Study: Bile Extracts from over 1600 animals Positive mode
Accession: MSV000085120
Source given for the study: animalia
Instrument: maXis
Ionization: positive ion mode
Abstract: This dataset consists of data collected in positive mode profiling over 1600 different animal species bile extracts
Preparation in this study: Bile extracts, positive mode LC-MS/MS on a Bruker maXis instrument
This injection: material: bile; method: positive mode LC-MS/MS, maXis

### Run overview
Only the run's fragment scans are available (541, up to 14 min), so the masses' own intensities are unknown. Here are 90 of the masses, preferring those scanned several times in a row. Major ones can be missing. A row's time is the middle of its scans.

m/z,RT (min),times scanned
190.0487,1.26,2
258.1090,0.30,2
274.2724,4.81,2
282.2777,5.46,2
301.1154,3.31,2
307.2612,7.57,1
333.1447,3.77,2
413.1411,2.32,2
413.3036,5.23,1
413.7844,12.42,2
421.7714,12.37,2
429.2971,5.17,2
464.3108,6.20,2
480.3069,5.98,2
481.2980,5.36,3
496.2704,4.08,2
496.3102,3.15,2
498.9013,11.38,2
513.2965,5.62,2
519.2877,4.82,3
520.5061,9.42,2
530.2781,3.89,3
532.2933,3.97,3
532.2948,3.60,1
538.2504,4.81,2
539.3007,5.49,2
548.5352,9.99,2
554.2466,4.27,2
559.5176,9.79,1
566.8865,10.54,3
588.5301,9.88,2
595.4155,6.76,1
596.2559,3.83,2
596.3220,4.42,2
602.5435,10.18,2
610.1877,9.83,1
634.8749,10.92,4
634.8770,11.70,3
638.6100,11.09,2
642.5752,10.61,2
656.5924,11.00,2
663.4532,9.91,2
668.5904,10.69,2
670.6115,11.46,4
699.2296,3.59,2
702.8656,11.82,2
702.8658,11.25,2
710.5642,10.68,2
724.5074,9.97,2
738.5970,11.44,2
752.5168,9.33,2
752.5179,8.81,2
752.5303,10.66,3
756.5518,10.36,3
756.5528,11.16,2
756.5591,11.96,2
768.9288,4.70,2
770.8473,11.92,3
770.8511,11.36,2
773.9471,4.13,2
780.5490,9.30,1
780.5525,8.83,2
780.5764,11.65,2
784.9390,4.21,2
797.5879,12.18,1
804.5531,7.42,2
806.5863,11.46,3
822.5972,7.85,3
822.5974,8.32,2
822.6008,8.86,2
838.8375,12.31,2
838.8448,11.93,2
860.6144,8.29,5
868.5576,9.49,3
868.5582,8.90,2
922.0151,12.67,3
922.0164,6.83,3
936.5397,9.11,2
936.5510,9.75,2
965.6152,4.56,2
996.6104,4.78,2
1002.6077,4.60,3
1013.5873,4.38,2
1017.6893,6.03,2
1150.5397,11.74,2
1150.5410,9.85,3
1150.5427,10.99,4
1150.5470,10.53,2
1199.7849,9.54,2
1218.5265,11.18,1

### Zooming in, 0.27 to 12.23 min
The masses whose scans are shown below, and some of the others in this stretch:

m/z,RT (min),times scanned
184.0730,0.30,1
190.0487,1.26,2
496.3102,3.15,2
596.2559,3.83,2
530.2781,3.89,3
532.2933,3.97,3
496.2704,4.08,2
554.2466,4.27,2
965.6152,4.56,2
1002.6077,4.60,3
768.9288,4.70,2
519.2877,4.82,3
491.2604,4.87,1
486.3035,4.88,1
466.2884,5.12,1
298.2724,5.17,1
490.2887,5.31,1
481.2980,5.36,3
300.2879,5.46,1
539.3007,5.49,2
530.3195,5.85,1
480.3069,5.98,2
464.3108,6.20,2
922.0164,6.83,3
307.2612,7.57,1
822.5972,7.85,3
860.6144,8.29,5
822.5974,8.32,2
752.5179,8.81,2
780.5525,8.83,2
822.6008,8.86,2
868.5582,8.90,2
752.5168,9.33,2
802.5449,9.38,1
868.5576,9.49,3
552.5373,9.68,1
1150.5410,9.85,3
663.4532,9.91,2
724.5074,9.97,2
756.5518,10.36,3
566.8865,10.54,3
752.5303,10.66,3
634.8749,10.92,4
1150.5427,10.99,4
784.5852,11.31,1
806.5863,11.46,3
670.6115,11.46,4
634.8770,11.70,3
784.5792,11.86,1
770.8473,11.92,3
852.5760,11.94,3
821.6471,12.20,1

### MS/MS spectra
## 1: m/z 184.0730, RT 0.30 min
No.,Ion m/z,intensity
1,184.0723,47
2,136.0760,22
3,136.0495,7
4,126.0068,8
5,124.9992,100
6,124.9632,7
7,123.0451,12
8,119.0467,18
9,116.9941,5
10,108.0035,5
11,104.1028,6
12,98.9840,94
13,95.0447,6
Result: Phosphocholine, C[N+](C)(C)CCOP(=O)([O-])O; C5H15NO4P, [M]+. No standard was run. Confidence 0.91.
Assigned peaks:
98.9840 H4O4P+
124.9992 C2H6O4P+
184.0723 C5H15NO4P+ precursor
Chance of each structure for C5H14NO4P [M]+:
0.91 Phosphocholine, C[N+](C)(C)CCOP(=O)([O-])O
0.09 none of these

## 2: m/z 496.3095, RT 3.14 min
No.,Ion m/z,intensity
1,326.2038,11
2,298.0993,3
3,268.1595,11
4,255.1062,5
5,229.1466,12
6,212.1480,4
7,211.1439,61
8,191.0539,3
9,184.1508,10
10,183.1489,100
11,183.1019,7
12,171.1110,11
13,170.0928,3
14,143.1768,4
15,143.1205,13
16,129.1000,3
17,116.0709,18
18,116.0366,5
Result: C24H42N5O6+; most likely C24H41N5O6 as [M+H]+. No structure assigned. Confidence 0.94. Class: Polypeptides.
Assigned peaks:
116.0709 C5H10NO2+
183.1019 C10H15O3+
183.1489 C10H19N2O+
211.1439 C11H19N2O2+
255.1062 C10H15N4O4+
268.1595 C8H22N5O5+

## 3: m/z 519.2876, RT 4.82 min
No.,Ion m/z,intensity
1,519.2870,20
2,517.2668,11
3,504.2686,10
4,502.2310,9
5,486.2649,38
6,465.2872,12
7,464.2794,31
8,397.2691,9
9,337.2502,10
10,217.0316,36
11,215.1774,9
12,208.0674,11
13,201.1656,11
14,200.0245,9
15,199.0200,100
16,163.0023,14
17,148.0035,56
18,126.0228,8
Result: C27H44NaO8+; most likely C27H44O8 as [M+Na]+. No structure assigned. Confidence 0.94. Class: Steroids and steroid derivatives.
Assigned peaks:
199.0200 C6H8NaO6+
465.2872 C26H41O7+
519.2870 C27H44NaO8+ precursor
Chance of each structure for C27H44O8 [M+Na]+:
0.44 Pregnanediol glucuronide, CC(O)C1CCC2C3CCC4CC(OC5OC(C(=O)O)C(O)C(O)C5O)CCC4(C)C3CCC12C
0.04 CC1CC2CC(OC3OC(C(=O)O)C(O)C(O)C3O)CCC2(C)C2CCC3(C)C(CCC3(C)O)C12
0.52 none of these

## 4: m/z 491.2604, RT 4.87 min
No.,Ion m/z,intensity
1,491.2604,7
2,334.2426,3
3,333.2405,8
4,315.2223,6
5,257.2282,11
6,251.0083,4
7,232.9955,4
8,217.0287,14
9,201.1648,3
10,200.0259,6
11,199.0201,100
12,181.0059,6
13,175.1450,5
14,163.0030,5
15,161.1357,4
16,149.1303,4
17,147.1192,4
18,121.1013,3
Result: C25H40NaO8+; most likely C25H40O8 as [M+Na]+. No structure assigned. Confidence 0.78. Class: Steroids and steroid derivatives.
Assigned peaks:
199.0201 C6H8NaO6+
257.2282 C19H29+
491.2604 C25H40NaO8+ precursor
Chance of each structure for C25H40O8 [M+Na]+:
0.40 Androstanediol glucuronide, CC12CCC3C(CCC4CC(OC5OC(C(=O)O)C(O)C(O)C5O)CCC43C)C1CCC2O
0.17 3alpha-hydroxy-5alpha-androstane 17-O-(beta-glucuronate), CC12CCC(O)CC1CCC1C2CCC2(C)C(OC3OC(C(=O)O)C(O)C(O)C3O)CCC12
0.43 none of these

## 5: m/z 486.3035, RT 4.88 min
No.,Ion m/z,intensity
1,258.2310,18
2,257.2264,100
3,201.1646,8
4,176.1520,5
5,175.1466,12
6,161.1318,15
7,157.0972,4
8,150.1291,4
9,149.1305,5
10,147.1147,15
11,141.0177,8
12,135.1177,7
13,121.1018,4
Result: Appears at about the same time as scan 4, and the two masses fit one molecule, C25H40O8, as [M+Na]+ there and [M+NH4]+ here. The ion is then C25H44NO8+.
Assigned peaks:
121.1018 C9H13+
135.1177 C10H15+
141.0177 C6H5O4+
161.1318 C12H17+
175.1466 C13H19+
201.1646 C15H21+
257.2264 C19H29+
Chance of each structure for C25H40O8 [M+NH4]+:
0.45 Androstanediol glucuronide, CC12CCC3C(CCC4CC(OC5OC(C(=O)O)C(O)C(O)C5O)CCC43C)C1CCC2O
0.22 3alpha-hydroxy-5alpha-androstane 17-O-(beta-glucuronate), CC12CCC(O)CC1CCC1C2CCC2(C)C(OC3OC(C(=O)O)C(O)C(O)C3O)CCC12
0.05 3,17-Androstanediol glucuronide, CC12CCC3C(CCC4CC(OC(=O)C5OC(O)C(O)C(O)C5O)CCC43C)C1CCC2O
0.04 CC12CCC(O)CC1CCC1C2CCC2(C)C(OC3C(O)OC(C(=O)O)C(O)C3O)CCC12
0.24 none of these

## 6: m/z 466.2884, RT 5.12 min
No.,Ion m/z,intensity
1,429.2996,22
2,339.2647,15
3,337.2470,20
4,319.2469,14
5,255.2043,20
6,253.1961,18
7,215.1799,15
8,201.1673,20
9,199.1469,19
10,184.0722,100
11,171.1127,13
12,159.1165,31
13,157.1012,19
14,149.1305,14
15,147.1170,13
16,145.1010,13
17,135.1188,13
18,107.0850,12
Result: Neutral losses: C5H7NO3 to 337.2470. Small ions: 157.1012 C12H13+, 147.1170 C11H15+.

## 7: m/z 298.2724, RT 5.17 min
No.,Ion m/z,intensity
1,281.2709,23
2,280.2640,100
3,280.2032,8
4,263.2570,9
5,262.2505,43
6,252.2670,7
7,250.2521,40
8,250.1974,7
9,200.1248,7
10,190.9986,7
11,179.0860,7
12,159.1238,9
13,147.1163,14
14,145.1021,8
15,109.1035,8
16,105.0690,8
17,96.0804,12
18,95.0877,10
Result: C18H36NO2+; most likely C18H35NO2 as [M+H]+. No structure assigned. Confidence 0.91.
Assigned peaks:
96.0804 C6H10N+
105.0690 C8H9+
145.1021 C11H13+
147.1163 C11H15+
250.2521 C17H32N+
252.2670 C17H34N+
262.2505 C18H32N+
280.2640 C18H34NO+

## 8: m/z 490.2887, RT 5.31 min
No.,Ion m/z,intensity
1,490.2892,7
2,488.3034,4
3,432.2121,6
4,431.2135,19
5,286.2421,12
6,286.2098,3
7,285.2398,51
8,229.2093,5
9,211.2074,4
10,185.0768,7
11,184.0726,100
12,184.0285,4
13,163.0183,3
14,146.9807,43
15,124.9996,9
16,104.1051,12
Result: Composition C22H46NNaO7P+; not identified further. Confidence 1.00. Class: Glycerophospholipids.
Assigned peaks:
146.9807 C2H5NaO4P+
285.2398 C17H33O3+
431.2135 C19H37NaO7P+
432.2121 C18H36NNaO7P+
490.2892 C22H46NNaO7P+ precursor

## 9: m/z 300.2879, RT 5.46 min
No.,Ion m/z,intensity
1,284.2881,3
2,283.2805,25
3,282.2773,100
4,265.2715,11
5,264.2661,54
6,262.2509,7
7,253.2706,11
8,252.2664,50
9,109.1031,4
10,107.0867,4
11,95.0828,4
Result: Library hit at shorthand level: SPB 18:1;O2 | C18H37NO2 | [M+H]+. Class: sphingoid base.
Assigned peaks:
107.0867 C8H11+
252.2664 C17H34N+
264.2661 C18H34N+
282.2773 C18H36NO+

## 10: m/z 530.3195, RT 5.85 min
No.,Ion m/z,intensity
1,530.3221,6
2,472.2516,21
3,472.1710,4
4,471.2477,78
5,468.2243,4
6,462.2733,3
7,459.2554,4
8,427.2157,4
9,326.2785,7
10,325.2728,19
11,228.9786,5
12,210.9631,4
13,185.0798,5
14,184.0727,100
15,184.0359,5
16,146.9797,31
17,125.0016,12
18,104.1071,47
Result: Composition C25H50NNaO7P+; not identified further. Confidence 1.00. Class: Glycerophospholipids.
Assigned peaks:
104.1071 C5H14NO+
471.2477 C22H41NaO7P+
530.3221 C25H50NNaO7P+ precursor

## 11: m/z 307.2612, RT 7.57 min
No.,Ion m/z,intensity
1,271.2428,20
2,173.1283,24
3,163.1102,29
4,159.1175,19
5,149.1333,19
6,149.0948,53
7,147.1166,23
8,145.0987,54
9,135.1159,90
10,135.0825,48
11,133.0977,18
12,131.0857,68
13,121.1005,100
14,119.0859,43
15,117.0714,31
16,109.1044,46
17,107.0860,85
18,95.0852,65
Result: Composition C20H35O2+; not identified further. Confidence 1.00.
Assigned peaks:
95.0852 C7H11+
107.0860 C8H11+
117.0714 C9H9+
119.0859 C9H11+
121.1005 C9H13+
131.0857 C10H11+
135.1159 C10H15+
147.1166 C11H15+
149.0948 C10H13O+
149.1333 C11H17+
159.1175 C12H15+
163.1102 C11H15O+
271.2428 C20H31+

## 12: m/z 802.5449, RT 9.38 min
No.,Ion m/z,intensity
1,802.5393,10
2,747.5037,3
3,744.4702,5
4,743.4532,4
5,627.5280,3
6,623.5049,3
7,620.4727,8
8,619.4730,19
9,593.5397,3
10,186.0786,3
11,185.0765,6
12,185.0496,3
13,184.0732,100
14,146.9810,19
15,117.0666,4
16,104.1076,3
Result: Tentative composition C46H77NO8P+. A better scan would help confirm this. Confidence 0.52.
Assigned peaks:
184.0732 C5H15NO4P+
802.5393 C46H77NO8P+ precursor

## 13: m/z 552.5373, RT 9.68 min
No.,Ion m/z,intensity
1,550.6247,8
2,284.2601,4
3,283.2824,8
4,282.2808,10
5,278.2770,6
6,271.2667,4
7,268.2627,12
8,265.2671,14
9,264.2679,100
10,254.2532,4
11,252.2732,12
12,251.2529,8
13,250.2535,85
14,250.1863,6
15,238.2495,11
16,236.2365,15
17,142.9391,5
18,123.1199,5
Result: C35H70NO3+; most likely C35H69NO3 as [M+H]+. No structure assigned. Confidence 0.94. Class: Sphingolipids.
Assigned peaks:
236.2365 C16H30N+
250.2535 C17H32N+
264.2679 C18H34N+
268.2627 C17H34NO+
282.2808 C18H36NO+
284.2601 C17H34NO2+

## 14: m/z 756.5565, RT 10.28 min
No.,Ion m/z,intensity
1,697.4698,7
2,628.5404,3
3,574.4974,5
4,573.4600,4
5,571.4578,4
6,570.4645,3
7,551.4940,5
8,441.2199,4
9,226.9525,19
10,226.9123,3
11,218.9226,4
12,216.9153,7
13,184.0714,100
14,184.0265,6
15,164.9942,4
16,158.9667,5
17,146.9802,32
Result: Tentative composition C42H79NO8P+. Confidence 0.56.
Assigned peaks:
164.9942 C4H6O5P+
184.0714 C5H15NO4P+

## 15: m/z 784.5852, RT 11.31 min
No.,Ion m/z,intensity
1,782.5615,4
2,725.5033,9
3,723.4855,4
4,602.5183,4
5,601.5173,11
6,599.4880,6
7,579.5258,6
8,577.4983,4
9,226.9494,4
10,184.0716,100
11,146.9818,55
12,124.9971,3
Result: [M+H]+ of PC 36:3, C44H82NO8P. Confidence 0.95.
Assigned peaks:
184.0716 C5H15NO4P+
601.5173 C39H69O4+
725.5033 C41H74O8P+

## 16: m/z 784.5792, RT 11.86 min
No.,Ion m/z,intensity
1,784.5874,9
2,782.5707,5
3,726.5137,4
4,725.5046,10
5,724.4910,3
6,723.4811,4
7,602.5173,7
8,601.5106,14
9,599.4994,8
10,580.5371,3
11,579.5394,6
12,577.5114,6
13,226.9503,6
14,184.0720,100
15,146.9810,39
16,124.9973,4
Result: Composition C44H83NO8P+; not identified further. Confidence 0.97. Class: Glycerophospholipids.
Assigned peaks:
184.0720 C5H15NO4P+
579.5394 C37H71O4+
599.4994 C39H67O4+
725.5046 C41H74O8P+
784.5874 C44H83NO8P+ precursor

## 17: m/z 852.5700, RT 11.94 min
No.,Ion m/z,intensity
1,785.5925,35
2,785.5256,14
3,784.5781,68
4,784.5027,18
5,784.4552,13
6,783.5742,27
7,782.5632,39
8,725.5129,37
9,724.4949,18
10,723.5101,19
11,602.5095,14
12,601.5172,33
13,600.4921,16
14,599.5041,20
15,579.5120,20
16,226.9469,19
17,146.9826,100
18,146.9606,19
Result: Tentative composition C45H84NNaO10P+. This ion alone may not settle the call. Confidence 0.78.
Assigned peaks:
784.5027 C40H76NNaO10P+

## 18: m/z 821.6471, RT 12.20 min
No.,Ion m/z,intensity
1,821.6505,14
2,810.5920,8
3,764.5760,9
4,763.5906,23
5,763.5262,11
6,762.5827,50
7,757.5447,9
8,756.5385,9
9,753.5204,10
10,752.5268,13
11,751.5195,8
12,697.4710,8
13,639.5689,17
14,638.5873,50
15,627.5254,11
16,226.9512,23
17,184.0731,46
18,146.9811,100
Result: Tentative composition C46H91N2NaO6P+. Confidence 0.59.
Assigned peaks:
762.5827 C43H82NNaO6P+
763.5906 C44H85NaO6P+
821.6505 C46H91N2NaO6P+ precursor

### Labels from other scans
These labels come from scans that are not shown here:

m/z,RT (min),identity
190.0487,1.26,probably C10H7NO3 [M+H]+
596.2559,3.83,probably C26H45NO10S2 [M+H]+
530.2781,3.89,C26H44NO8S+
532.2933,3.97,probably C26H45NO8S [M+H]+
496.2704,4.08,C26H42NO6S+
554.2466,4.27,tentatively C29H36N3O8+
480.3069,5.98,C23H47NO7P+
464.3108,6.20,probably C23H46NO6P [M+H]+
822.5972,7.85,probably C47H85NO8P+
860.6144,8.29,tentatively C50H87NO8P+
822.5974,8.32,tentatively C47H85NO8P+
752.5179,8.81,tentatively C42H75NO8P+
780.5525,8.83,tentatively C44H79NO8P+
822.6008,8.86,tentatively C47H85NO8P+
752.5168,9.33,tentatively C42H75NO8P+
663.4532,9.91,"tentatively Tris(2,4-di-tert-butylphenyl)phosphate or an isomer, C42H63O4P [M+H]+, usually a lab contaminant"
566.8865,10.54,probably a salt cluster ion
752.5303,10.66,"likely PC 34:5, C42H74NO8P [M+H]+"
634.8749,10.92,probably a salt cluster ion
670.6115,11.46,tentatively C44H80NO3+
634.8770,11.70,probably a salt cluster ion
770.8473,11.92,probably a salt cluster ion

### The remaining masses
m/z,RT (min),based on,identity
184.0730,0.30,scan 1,"Phosphocholine, C5H15NO4P [M]+"
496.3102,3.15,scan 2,probably C24H41N5O6 [M+H]+
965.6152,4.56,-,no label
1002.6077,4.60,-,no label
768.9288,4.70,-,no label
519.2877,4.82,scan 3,probably C27H44O8 [M+Na]+
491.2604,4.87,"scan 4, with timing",probably [M+Na]+ of the molecule that gives 486.3035 (C25H40O8)
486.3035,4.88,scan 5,probably C25H40O8 [M+NH4]+
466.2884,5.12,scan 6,no label
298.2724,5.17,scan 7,probably C18H35NO2 [M+H]+
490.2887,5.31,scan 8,C22H46NNaO7P+
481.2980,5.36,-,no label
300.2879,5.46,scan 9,"putatively SPB 18:1;O2, C18H37NO2 [M+H]+"
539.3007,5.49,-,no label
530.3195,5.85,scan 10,C25H50NNaO7P+
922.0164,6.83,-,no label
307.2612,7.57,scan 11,C20H35O2+
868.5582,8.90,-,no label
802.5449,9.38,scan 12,tentatively C46H77NO8P+
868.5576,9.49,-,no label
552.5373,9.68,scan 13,probably C35H69NO3 [M+H]+
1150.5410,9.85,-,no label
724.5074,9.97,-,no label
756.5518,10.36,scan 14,tentatively C42H79NO8P+
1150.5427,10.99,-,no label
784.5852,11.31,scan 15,"PC 36:3, C44H82NO8P [M+H]+"
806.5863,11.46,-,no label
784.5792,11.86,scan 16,C44H83NO8P+
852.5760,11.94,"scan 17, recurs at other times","tentatively C45H84NNaO10P+ (perhaps background, or a peak's tail)"
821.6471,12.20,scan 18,tentatively C46H91N2NaO6P+

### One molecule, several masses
- At 4.88 min, 2 masses probably come from one molecule, C25H40O8: 486.3035 [M+NH4]+ and 491.2604 [M+Na]+.